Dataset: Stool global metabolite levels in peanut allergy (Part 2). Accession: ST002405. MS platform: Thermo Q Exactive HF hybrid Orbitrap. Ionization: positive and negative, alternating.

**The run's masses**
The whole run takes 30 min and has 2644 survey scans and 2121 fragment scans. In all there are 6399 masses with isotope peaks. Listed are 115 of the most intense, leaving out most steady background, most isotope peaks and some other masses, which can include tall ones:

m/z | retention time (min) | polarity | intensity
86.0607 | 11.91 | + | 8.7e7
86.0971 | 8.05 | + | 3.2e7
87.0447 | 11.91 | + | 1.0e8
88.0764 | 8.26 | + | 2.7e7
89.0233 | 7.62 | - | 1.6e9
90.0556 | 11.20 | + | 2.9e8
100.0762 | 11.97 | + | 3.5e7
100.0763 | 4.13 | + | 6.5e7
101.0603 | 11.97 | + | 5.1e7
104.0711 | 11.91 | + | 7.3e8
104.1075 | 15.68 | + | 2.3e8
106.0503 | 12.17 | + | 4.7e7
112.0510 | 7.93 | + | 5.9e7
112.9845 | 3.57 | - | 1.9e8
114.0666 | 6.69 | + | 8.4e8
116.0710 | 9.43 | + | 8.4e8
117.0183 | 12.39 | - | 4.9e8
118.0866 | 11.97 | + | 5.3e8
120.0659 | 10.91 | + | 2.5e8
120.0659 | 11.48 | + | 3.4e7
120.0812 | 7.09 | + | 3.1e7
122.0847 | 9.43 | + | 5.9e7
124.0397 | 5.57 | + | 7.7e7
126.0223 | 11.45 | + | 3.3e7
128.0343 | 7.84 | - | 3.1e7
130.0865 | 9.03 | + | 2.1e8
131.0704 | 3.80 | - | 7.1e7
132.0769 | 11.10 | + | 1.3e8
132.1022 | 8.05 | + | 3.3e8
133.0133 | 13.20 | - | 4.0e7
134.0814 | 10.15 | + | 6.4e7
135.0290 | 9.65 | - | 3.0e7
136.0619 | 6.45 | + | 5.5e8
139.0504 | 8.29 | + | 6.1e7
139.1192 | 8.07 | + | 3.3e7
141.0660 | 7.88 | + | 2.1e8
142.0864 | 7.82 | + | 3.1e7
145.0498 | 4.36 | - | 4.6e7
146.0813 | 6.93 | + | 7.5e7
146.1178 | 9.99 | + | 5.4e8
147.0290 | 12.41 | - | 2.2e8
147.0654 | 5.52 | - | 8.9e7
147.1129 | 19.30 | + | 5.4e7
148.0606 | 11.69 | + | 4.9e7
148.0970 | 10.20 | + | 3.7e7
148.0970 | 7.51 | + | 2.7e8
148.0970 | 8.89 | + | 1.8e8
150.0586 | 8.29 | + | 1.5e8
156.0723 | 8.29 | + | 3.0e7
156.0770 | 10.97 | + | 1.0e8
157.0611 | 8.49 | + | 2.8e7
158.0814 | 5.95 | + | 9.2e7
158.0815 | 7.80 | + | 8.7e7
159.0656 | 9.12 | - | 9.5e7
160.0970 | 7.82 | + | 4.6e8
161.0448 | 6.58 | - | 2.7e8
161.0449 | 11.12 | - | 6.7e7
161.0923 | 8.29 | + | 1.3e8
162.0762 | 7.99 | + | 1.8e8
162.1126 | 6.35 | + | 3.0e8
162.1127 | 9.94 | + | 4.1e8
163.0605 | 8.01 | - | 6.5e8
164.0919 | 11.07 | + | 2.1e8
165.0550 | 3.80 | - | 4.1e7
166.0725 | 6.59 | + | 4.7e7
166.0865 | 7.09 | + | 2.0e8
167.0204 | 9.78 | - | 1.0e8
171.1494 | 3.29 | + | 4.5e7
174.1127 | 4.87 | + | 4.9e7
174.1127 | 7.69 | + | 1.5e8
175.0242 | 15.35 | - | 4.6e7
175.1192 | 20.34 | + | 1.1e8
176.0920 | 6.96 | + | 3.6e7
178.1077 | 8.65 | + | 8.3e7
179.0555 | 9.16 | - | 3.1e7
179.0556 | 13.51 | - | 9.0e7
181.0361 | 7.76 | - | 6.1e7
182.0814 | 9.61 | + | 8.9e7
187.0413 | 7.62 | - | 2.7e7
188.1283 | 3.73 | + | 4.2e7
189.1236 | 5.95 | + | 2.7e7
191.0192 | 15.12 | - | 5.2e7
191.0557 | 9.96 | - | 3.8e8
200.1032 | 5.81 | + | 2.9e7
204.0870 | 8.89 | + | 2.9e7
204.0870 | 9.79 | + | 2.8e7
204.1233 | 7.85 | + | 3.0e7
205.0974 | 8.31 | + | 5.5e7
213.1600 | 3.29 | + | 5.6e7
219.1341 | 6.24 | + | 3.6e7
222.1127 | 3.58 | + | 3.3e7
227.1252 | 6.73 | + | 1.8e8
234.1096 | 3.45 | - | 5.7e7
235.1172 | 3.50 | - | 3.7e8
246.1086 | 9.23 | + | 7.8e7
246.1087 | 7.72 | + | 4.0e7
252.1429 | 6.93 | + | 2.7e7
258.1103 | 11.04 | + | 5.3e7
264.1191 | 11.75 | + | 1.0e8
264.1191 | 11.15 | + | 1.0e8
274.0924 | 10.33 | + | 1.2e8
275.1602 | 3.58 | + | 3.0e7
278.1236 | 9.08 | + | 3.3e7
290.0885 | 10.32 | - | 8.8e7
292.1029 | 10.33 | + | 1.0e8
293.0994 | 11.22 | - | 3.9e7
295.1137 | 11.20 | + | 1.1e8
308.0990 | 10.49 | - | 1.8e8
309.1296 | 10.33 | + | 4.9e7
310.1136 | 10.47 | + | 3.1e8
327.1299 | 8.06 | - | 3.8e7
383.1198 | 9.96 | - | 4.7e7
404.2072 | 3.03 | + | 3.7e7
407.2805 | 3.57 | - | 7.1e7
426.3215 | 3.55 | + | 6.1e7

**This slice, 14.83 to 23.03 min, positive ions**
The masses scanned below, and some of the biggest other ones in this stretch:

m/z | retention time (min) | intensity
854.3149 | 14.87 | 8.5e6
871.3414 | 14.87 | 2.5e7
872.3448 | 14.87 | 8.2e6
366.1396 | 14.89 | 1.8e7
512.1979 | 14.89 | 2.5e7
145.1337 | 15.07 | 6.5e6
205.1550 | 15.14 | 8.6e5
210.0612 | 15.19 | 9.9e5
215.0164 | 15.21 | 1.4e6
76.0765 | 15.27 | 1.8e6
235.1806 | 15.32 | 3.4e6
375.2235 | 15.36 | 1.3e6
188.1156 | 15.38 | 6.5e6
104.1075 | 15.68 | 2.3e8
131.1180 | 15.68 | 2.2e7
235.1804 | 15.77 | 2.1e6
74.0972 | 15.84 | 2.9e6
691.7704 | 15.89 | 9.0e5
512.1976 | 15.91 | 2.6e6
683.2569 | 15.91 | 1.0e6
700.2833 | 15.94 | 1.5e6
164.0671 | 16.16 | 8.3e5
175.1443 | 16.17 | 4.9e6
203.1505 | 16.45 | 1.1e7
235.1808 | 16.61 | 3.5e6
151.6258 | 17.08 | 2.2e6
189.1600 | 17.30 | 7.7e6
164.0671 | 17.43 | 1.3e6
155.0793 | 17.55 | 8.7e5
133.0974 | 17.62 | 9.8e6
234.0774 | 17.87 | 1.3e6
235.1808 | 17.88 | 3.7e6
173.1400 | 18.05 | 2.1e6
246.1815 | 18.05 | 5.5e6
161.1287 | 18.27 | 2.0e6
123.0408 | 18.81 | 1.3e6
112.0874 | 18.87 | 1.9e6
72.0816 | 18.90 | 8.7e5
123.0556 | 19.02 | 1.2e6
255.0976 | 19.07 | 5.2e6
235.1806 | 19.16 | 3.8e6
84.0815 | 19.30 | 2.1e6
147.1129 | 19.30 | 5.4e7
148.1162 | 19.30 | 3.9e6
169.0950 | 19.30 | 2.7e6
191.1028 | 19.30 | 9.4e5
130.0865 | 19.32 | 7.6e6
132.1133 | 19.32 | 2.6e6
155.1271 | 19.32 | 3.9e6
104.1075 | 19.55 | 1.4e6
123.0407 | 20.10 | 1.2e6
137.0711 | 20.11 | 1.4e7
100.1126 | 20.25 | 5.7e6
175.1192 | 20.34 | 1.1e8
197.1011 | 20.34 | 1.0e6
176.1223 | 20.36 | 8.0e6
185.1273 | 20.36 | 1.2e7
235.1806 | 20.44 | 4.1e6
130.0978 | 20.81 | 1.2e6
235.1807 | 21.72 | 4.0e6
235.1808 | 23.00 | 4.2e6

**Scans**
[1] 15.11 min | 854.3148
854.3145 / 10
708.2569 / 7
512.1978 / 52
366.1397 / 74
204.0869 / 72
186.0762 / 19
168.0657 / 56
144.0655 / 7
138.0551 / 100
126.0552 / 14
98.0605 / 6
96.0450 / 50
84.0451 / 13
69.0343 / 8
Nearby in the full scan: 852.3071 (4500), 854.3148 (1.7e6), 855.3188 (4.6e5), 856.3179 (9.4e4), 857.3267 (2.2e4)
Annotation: Likely formula C32H55NO25 ([M+H]+, ion C32H56NO25+). Confidence 0.94.
Assigned peaks: 69.0343 C4H5O+; 84.0451 C4H6NO+; 96.0450 C5H6NO+; 98.0605 C5H8NO+; 126.0552 C6H8NO2+; 138.0551 C7H8NO2+; 144.0655 C6H10NO3+; 168.0657 C8H10NO3+; 186.0762 C8H12NO4+; 204.0869 C8H14NO5+; 366.1397 C14H24NO10+; 512.1978 C20H34NO14+; 708.2569 C26H46NO21+; 854.3145 precursor
Candidates for C32H55NO25 [M+H]+, with the chance of each: CC(=O)NC1C(OC2C(O)C(CO)OC(OC3C(CO)OC(O)C(O)C3O)C2O)OC(CO)C(OC2OC(C)C(O)C(O)C2O)C1OC1OC(CO)C(O)C(O)C1O: 5%; Glycan LNFP III, CC(=O)NC1C(OC2C(O)C(CO)OC(OC3C(CO)OC(O)C(O)C3O)C2O)OC(CO)C(OC2OC(CO)C(O)C(O)C2O)C1OC1OC(C)C(O)C(O)C1O: 5%; CC(=O)NC1C(OC2C(CO)OC(OC3C(CO)OC(O)C(O)C3O)C(O)C2O)OC(CO)C(OC2OC(CO)C(O)C(O)C2O)C1OC1OC(C)C(O)C(O)C1O: 4%; Lacto-N-fucopentaose-2, CC(=O)NC1C(OC2C(O)C(CO)OC(OC(C(O)CO)C(O)C(O)C=O)C2O)OC(CO)C(OC2OC(C)C(O)C(O)C2O)C1OC1OC(CO)C(O)C(O)C1O: 4%; other: 82%

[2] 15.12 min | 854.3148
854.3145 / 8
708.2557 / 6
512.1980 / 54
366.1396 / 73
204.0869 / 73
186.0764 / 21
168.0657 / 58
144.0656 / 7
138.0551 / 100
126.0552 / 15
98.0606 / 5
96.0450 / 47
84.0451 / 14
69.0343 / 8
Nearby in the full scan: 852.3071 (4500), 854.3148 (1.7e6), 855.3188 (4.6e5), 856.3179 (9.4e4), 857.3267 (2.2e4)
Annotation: Likely formula C32H55NO25 ([M+H]+, ion C32H56NO25+). Confidence 0.94. Class: Organooxygen compounds.
Assigned peaks: 69.0343 C4H5O+; 84.0451 C4H6NO+; 96.0450 C5H6NO+; 98.0606 C5H8NO+; 126.0552 C6H8NO2+; 138.0551 C7H8NO2+; 144.0656 C6H10NO3+; 168.0657 C8H10NO3+; 186.0764 C8H12NO4+; 204.0869 C8H14NO5+; 366.1396 C14H24NO10+; 512.1980 C20H34NO14+; 708.2557 C26H46NO21+; 854.3145 precursor
Candidates for C32H55NO25 [M+H]+, with the chance of each: CC(=O)NC1C(OC2C(O)C(CO)OC(OC3C(CO)OC(O)C(O)C3O)C2O)OC(CO)C(OC2OC(C)C(O)C(O)C2O)C1OC1OC(CO)C(O)C(O)C1O: 5%; Glycan LNFP III, CC(=O)NC1C(OC2C(O)C(CO)OC(OC3C(CO)OC(O)C(O)C3O)C2O)OC(CO)C(OC2OC(CO)C(O)C(O)C2O)C1OC1OC(C)C(O)C(O)C1O: 5%; CC(=O)NC1C(OC2C(CO)OC(OC3C(CO)OC(O)C(O)C3O)C(O)C2O)OC(CO)C(OC2OC(CO)C(O)C(O)C2O)C1OC1OC(C)C(O)C(O)C1O: 4%; Lacto-N-fucopentaose-2, CC(=O)NC1C(OC2C(O)C(CO)OC(OC(C(O)CO)C(O)C(O)C=O)C2O)OC(CO)C(OC2OC(C)C(O)C(O)C2O)C1OC1OC(CO)C(O)C(O)C1O: 4%; other: 82%

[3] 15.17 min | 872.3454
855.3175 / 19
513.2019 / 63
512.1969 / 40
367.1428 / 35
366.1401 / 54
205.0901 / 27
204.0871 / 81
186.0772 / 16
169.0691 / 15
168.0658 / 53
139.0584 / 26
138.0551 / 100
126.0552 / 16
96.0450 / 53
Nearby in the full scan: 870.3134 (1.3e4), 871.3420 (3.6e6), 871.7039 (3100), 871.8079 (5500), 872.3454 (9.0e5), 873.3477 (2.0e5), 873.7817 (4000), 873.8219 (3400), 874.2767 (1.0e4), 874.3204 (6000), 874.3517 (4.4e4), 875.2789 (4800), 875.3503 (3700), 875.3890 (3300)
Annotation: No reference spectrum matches. No formula scored well. Losses from the precursor: NH3 to 855.3175. By mass alone: 96.0450 C5H6NO+.

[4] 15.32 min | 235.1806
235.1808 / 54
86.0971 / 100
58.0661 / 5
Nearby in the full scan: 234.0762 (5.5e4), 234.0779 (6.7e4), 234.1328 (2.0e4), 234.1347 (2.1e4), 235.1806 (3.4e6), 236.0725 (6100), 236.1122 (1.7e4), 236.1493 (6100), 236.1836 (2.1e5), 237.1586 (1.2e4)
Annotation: Likely formula C14H22N2O ([M+H]+, ion C14H23N2O+). Confidence 0.99.
Assigned peaks: 58.0661 C3H8N+; 86.0971 C5H12N+; 235.1808 precursor

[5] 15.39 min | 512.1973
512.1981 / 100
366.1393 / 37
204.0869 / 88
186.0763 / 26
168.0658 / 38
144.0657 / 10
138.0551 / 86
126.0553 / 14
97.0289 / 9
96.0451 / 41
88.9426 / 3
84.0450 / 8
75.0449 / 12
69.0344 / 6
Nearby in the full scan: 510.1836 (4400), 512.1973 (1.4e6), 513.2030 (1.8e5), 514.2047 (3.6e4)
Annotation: [M+H-H2O]+ of C20H35NO15; a weak lead is globo-H, CC(=O)NC1C(O)OC(CO)C(O)C1OC1OC(CO)C(O)C(O)C1OC1OC(C)C(O)C(O)C1O or something close to it. Confidence 0.52. Class: Organooxygen compounds.
Assigned peaks: 69.0344 C4H5O+; 75.0449 C3H7O2+; 84.0450 C4H6NO+; 96.0451 C5H6NO+; 97.0289 C5H5O2+; 126.0553 C6H8NO2+; 138.0551 C7H8NO2+; 144.0657 C6H10NO3+; 168.0658 C8H10NO3+; 186.0763 C8H12NO4+; 204.0869 C8H14NO5+; 366.1393 C14H24NO10+; 512.1981 precursor
Candidates for C20H35NO15 [M+H-H2O]+, with the chance of each: globo-H, CC(=O)NC1C(O)OC(CO)C(O)C1OC1OC(CO)C(O)C(O)C1OC1OC(C)C(O)C(O)C1O: 22%; Glycan Le-X Trisaccharide, CC(=O)NC1C(O)OC(CO)C(OC2OC(CO)C(O)C(O)C2O)C1OC1OC(C)C(O)C(O)C1O: 8%; Glycan Le-A Trisaccharide, CC(=O)NC1C(O)OC(CO)C(OC2OC(C)C(O)C(O)C2O)C1OC1OC(CO)C(O)C(O)C1O: 6%; other: 64%

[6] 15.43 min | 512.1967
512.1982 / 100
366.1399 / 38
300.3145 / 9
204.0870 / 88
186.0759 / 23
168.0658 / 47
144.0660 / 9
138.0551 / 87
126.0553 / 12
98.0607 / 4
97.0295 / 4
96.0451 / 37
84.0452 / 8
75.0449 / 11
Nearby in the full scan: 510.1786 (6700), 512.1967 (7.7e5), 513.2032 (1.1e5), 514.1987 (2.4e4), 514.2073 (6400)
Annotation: [M+H-H2O]+ of C20H35NO15; a weak lead is globo-H, CC(=O)NC1C(O)OC(CO)C(O)C1OC1OC(CO)C(O)C(O)C1OC1OC(C)C(O)C(O)C1O or something close to it. Confidence 0.52. Class: Organooxygen compounds.
Assigned peaks: 75.0449 C3H7O2+; 84.0452 C4H6NO+; 96.0451 C5H6NO+; 97.0295 C5H5O2+; 98.0607 C5H8NO+; 126.0553 C6H8NO2+; 138.0551 C7H8NO2+; 144.0660 C6H10NO3+; 168.0658 C8H10NO3+; 186.0759 C8H12NO4+; 204.0870 C8H14NO5+; 366.1399 C14H24NO10+; 512.1982 precursor
Candidates for C20H35NO15 [M+H-H2O]+, with the chance of each: globo-H, CC(=O)NC1C(O)OC(CO)C(O)C1OC1OC(CO)C(O)C(O)C1OC1OC(C)C(O)C(O)C1O: 22%; Glycan Le-X Trisaccharide, CC(=O)NC1C(O)OC(CO)C(OC2OC(CO)C(O)C(O)C2O)C1OC1OC(C)C(O)C(O)C1O: 8%; Glycan Le-A Trisaccharide, CC(=O)NC1C(O)OC(CO)C(OC2OC(C)C(O)C(O)C2O)C1OC1OC(CO)C(O)C(O)C1O: 6%; other: 64%

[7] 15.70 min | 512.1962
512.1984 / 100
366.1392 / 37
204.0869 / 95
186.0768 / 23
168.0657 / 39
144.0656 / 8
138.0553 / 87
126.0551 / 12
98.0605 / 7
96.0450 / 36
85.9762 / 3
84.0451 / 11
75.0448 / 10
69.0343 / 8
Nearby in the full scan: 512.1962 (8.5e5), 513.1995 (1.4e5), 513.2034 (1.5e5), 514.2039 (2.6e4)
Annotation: [M+H-H2O]+ of C20H35NO15; a weak lead is globo-H, CC(=O)NC1C(O)OC(CO)C(O)C1OC1OC(CO)C(O)C(O)C1OC1OC(C)C(O)C(O)C1O or something close to it. Confidence 0.52. Class: Organooxygen compounds.
Assigned peaks: 69.0343 C4H5O+; 75.0448 C3H7O2+; 84.0451 C4H6NO+; 96.0450 C5H6NO+; 98.0605 C5H8NO+; 126.0551 C6H8NO2+; 138.0553 C7H8NO2+; 144.0656 C6H10NO3+; 168.0657 C8H10NO3+; 186.0768 C8H12NO4+; 204.0869 C8H14NO5+; 366.1392 C14H24NO10+; 512.1984 precursor
Candidates for C20H35NO15 [M+H-H2O]+, with the chance of each: globo-H, CC(=O)NC1C(O)OC(CO)C(O)C1OC1OC(CO)C(O)C(O)C1OC1OC(C)C(O)C(O)C1O: 22%; Glycan Le-X Trisaccharide, CC(=O)NC1C(O)OC(CO)C(OC2OC(CO)C(O)C(O)C2O)C1OC1OC(C)C(O)C(O)C1O: 8%; Glycan Le-A Trisaccharide, CC(=O)NC1C(O)OC(CO)C(OC2OC(C)C(O)C(O)C2O)C1OC1OC(CO)C(O)C(O)C1O: 6%; other: 64%

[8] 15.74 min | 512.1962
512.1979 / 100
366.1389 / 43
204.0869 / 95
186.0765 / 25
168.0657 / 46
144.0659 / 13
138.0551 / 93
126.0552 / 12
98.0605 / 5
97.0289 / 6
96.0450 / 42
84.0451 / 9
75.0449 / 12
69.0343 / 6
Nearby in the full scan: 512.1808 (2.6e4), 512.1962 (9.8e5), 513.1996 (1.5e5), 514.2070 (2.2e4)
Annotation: [M+H-H2O]+ of C20H35NO15; a weak lead is globo-H, CC(=O)NC1C(O)OC(CO)C(O)C1OC1OC(CO)C(O)C(O)C1OC1OC(C)C(O)C(O)C1O or something close to it. Confidence 0.52.
Assigned peaks: 69.0343 C4H5O+; 75.0449 C3H7O2+; 84.0451 C4H6NO+; 96.0450 C5H6NO+; 97.0289 C5H5O2+; 98.0605 C5H8NO+; 126.0552 C6H8NO2+; 138.0551 C7H8NO2+; 144.0659 C6H10NO3+; 168.0657 C8H10NO3+; 186.0765 C8H12NO4+; 204.0869 C8H14NO5+; 366.1389 C14H24NO10+; 512.1979 precursor
Candidates for C20H35NO15 [M+H-H2O]+, with the chance of each: globo-H, CC(=O)NC1C(O)OC(CO)C(O)C1OC1OC(CO)C(O)C(O)C1OC1OC(C)C(O)C(O)C1O: 22%; Glycan Le-X Trisaccharide, CC(=O)NC1C(O)OC(CO)C(OC2OC(CO)C(O)C(O)C2O)C1OC1OC(C)C(O)C(O)C1O: 8%; Glycan Le-A Trisaccharide, CC(=O)NC1C(O)OC(CO)C(OC2OC(C)C(O)C(O)C2O)C1OC1OC(CO)C(O)C(O)C1O: 6%; other: 64%

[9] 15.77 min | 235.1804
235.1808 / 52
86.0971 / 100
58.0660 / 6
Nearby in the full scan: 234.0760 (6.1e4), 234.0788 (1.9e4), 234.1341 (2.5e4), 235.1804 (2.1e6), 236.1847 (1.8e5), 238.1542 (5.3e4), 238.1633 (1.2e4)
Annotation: Likely formula C14H22N2O ([M+H]+, ion C14H23N2O+). Confidence 0.99.
Assigned peaks: 58.0660 C3H8N+; 86.0971 C5H12N+; 235.1808 precursor

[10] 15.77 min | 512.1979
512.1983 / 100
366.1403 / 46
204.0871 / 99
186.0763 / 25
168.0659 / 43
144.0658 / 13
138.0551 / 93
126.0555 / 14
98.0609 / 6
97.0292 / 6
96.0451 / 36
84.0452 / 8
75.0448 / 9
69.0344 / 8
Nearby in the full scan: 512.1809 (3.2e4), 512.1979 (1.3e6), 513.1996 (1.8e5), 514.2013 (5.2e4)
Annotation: [M+H-H2O]+ of C20H35NO15; a weak lead is globo-H, CC(=O)NC1C(O)OC(CO)C(O)C1OC1OC(CO)C(O)C(O)C1OC1OC(C)C(O)C(O)C1O or something close to it. Confidence 0.52.
Assigned peaks: 69.0344 C4H5O+; 75.0448 C3H7O2+; 84.0452 C4H6NO+; 96.0451 C5H6NO+; 97.0292 C5H5O2+; 98.0609 C5H8NO+; 126.0555 C6H8NO2+; 138.0551 C7H8NO2+; 144.0658 C6H10NO3+; 168.0659 C8H10NO3+; 186.0763 C8H12NO4+; 204.0871 C8H14NO5+; 366.1403 C14H24NO10+; 512.1983 precursor
Candidates for C20H35NO15 [M+H-H2O]+, with the chance of each: globo-H, CC(=O)NC1C(O)OC(CO)C(O)C1OC1OC(CO)C(O)C(O)C1OC1OC(C)C(O)C(O)C1O: 22%; Glycan Le-X Trisaccharide, CC(=O)NC1C(O)OC(CO)C(OC2OC(CO)C(O)C(O)C2O)C1OC1OC(C)C(O)C(O)C1O: 8%; Glycan Le-A Trisaccharide, CC(=O)NC1C(O)OC(CO)C(OC2OC(C)C(O)C(O)C2O)C1OC1OC(CO)C(O)C(O)C1O: 6%; other: 64%

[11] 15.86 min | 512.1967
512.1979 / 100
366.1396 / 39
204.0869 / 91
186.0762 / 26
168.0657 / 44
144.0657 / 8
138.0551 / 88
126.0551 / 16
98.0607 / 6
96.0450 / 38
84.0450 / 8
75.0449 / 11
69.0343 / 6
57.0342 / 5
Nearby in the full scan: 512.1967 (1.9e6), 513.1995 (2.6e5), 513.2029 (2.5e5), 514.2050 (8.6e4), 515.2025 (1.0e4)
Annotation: [M+H-H2O]+ of C20H35NO15; a weak lead is globo-H, CC(=O)NC1C(O)OC(CO)C(O)C1OC1OC(CO)C(O)C(O)C1OC1OC(C)C(O)C(O)C1O or something close to it. Confidence 0.52. Class: Organooxygen compounds.
Assigned peaks: 57.0342 C3H5O+; 69.0343 C4H5O+; 75.0449 C3H7O2+; 84.0450 C4H6NO+; 96.0450 C5H6NO+; 98.0607 C5H8NO+; 126.0551 C6H8NO2+; 138.0551 C7H8NO2+; 144.0657 C6H10NO3+; 168.0657 C8H10NO3+; 186.0762 C8H12NO4+; 204.0869 C8H14NO5+; 366.1396 C14H24NO10+; 512.1979 precursor
Candidates for C20H35NO15 [M+H-H2O]+, with the chance of each: globo-H, CC(=O)NC1C(O)OC(CO)C(O)C1OC1OC(CO)C(O)C(O)C1OC1OC(C)C(O)C(O)C1O: 22%; Glycan Le-X Trisaccharide, CC(=O)NC1C(O)OC(CO)C(OC2OC(CO)C(O)C(O)C2O)C1OC1OC(C)C(O)C(O)C1O: 8%; Glycan Le-A Trisaccharide, CC(=O)NC1C(O)OC(CO)C(OC2OC(C)C(O)C(O)C2O)C1OC1OC(CO)C(O)C(O)C1O: 6%; other: 64%

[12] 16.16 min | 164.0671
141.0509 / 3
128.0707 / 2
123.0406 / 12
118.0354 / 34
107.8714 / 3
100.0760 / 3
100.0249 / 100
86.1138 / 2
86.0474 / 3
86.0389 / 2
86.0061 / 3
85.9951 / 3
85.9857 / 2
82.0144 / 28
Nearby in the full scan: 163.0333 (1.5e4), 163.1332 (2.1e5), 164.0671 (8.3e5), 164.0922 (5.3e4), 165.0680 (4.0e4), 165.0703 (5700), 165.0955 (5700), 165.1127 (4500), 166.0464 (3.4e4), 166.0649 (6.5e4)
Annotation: Reads as magnesium adduct ion (MgC6H10N3O+). Confidence 0.56.

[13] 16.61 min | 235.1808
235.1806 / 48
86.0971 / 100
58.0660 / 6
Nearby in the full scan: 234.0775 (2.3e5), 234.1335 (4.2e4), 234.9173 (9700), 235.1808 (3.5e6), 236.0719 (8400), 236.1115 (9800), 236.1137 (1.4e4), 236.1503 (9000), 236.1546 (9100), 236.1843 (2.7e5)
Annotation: Likely formula C14H22N2O ([M+H]+, ion C14H23N2O+). Confidence 0.99.
Assigned peaks: 58.0660 C3H8N+; 86.0971 C5H12N+; 235.1806 precursor

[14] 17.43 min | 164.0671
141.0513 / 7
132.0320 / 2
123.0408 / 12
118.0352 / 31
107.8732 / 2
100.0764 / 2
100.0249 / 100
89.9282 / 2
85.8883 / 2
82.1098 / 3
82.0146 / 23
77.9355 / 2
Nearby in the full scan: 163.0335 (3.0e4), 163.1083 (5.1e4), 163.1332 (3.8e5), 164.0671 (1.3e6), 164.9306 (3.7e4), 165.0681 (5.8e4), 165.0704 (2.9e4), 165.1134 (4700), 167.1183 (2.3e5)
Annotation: Reads as magnesium adduct ion (MgC6H10N3O+). Confidence 0.56.

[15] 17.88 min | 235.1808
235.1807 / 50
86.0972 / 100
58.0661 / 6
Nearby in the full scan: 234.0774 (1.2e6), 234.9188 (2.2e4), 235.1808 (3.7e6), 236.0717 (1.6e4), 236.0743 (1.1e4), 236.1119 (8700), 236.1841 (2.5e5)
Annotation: Likely formula C14H22N2O ([M+H]+, ion C14H23N2O+). Confidence 0.99.
Assigned peaks: 58.0661 C3H8N+; 86.0972 C5H12N+; 235.1807 precursor

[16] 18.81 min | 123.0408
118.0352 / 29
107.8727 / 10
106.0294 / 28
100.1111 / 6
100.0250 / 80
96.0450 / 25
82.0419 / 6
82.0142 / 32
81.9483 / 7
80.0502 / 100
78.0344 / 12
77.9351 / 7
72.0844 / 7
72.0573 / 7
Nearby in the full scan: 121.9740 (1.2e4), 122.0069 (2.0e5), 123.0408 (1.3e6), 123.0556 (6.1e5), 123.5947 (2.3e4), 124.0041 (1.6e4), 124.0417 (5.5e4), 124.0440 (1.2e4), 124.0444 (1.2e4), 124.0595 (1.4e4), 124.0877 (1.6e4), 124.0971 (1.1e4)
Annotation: Reads as magnesium adduct ion (MgC4H7N2O+). Confidence 0.57.

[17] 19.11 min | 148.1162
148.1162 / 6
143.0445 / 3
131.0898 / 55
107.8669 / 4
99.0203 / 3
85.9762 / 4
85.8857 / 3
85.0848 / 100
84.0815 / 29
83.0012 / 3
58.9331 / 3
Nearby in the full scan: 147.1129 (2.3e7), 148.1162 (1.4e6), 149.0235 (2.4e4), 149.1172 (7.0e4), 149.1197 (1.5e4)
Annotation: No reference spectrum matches. No formula scored well. Losses from the precursor: NH3 to 131.0898.

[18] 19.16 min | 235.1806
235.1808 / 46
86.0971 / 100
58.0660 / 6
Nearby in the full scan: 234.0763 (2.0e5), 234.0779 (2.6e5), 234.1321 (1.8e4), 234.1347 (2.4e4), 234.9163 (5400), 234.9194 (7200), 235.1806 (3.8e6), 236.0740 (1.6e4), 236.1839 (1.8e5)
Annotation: Likely formula C14H22N2O ([M+H]+, ion C14H23N2O+). Confidence 0.99.
Assigned peaks: 58.0660 C3H8N+; 86.0971 C5H12N+; 235.1808 precursor

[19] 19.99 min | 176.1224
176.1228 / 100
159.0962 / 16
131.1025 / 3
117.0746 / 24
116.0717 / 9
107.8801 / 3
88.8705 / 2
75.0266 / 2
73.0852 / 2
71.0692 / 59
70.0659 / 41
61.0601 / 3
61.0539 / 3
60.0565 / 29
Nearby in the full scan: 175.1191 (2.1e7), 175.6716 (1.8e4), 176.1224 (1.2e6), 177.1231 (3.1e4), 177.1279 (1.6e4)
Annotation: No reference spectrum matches. No formula scored well. Losses from the precursor: NH3 to 159.0962. By mass alone: 70.0659 C4H8N+. Often a marker: 70.0659 (proline immonium); isomers are possible.

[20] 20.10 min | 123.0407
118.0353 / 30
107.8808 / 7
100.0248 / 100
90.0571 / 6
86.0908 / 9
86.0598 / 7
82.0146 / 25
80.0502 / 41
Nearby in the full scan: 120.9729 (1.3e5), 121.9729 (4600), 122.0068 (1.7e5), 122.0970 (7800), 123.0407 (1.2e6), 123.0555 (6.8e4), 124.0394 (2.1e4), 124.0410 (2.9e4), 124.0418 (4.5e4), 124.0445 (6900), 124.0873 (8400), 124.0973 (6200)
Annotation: Reads as magnesium adduct ion (MgC4H7N2O+). Confidence 0.90.

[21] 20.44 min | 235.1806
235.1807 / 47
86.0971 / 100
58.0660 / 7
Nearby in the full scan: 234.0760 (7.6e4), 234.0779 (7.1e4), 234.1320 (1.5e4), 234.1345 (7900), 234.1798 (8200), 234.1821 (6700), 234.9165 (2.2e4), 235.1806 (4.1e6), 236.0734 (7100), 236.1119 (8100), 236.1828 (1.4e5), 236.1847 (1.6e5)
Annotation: Likely formula C14H22N2O ([M+H]+, ion C14H23N2O+). Confidence 0.99.
Assigned peaks: 58.0660 C3H8N+; 86.0971 C5H12N+; 235.1807 precursor

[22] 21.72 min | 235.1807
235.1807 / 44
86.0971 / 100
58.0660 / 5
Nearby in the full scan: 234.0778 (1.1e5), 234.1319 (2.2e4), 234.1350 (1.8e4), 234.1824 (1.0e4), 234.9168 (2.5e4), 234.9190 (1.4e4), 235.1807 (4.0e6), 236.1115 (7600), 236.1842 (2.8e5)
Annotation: Likely formula C14H22N2O ([M+H]+, ion C14H23N2O+). Confidence 0.99.
Assigned peaks: 58.0660 C3H8N+; 86.0971 C5H12N+; 235.1807 precursor

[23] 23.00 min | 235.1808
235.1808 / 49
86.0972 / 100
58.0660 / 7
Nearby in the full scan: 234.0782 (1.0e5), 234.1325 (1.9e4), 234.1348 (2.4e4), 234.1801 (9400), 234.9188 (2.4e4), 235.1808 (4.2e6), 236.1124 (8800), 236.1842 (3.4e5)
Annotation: Likely formula C14H22N2O ([M+H]+, ion C14H23N2O+). Confidence 0.99.
Assigned peaks: 58.0660 C3H8N+; 86.0972 C5H12N+; 235.1808 precursor

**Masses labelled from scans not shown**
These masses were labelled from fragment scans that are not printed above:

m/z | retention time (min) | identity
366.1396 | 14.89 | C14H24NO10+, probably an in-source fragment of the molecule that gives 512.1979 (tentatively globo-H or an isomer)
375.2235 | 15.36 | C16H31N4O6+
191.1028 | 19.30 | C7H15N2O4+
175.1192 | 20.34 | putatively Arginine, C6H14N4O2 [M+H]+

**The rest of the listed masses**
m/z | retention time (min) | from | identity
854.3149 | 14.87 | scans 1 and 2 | probably C32H55NO25 [M+H]+
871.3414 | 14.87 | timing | probably [M+NH4]+ of the molecule that gives 854.3149 (C32H55NO25)
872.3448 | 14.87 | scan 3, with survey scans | probably an isotope peak of 871.3414
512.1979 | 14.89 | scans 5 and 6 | tentatively globo-H or an isomer, C20H35NO15 [M+H-H2O]+
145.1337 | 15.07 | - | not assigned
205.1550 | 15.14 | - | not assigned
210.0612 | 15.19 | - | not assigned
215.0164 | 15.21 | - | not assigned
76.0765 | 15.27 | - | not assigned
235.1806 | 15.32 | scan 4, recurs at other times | probably C14H22N2O [M+H]+ (perhaps background, or a peak's tail)
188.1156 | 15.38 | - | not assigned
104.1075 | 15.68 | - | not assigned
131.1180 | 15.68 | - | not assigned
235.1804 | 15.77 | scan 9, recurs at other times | probably C14H22N2O [M+H]+ (perhaps background, or a peak's tail)
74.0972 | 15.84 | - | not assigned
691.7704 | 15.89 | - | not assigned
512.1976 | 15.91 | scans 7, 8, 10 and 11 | tentatively globo-H or an isomer, C20H35NO15 [M+H-H2O]+
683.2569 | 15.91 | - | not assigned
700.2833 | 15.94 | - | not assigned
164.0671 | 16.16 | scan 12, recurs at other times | probably a magnesium adduct ion (perhaps background, or a peak's tail)
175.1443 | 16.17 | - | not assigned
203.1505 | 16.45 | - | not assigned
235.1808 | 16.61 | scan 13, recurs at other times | probably C14H22N2O [M+H]+ (perhaps background, or a peak's tail)
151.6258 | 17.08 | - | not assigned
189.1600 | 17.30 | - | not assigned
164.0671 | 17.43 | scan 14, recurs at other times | probably a magnesium adduct ion (perhaps background, or a peak's tail)
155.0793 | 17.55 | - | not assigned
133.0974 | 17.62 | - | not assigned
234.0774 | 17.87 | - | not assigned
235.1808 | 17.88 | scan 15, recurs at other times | probably C14H22N2O [M+H]+ (perhaps background, or a peak's tail)
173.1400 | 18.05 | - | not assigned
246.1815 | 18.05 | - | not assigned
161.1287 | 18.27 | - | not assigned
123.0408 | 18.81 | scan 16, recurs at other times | probably a magnesium adduct ion (perhaps background, or a peak's tail)
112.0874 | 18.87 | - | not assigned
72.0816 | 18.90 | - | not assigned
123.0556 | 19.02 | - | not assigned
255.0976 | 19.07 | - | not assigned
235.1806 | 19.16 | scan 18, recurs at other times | probably C14H22N2O [M+H]+ (perhaps background, or a peak's tail)
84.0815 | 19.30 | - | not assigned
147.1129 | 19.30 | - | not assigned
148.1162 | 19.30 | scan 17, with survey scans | probably an isotope peak of 147.1129
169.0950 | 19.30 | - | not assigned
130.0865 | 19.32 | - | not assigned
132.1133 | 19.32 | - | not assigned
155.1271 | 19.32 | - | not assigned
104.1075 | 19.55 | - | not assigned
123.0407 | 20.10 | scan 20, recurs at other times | probably a magnesium adduct ion (perhaps background, or a peak's tail)
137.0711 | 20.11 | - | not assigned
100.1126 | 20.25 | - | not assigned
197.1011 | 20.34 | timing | probably [M+Na]+ of the molecule that gives 175.1192 (putatively Arginine)
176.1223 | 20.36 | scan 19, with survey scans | probably an isotope peak of 175.1192
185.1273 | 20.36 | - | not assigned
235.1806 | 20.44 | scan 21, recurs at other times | probably C14H22N2O [M+H]+ (perhaps background, or a peak's tail)
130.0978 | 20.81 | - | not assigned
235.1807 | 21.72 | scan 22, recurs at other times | probably C14H22N2O [M+H]+ (perhaps background, or a peak's tail)
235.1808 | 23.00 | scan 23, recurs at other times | probably C14H22N2O [M+H]+ (perhaps background, or a peak's tail)

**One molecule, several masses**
- At 14.87 min, 2 masses probably come from one molecule, C32H55NO25: 854.3149 [M+H]+ and 871.3414 [M+NH4]+.
- At 14.89 min, 2 masses probably come from one molecule, tentatively globo-H or an isomer (C20H35NO15): 512.1979 [M+H-H2O]+ and 366.1396 fragment.
- At 20.34 min, 2 masses probably come from one molecule, putatively Arginine (C6H14N4O2): 175.1192 [M+H]+ and 197.1011 [M+Na]+.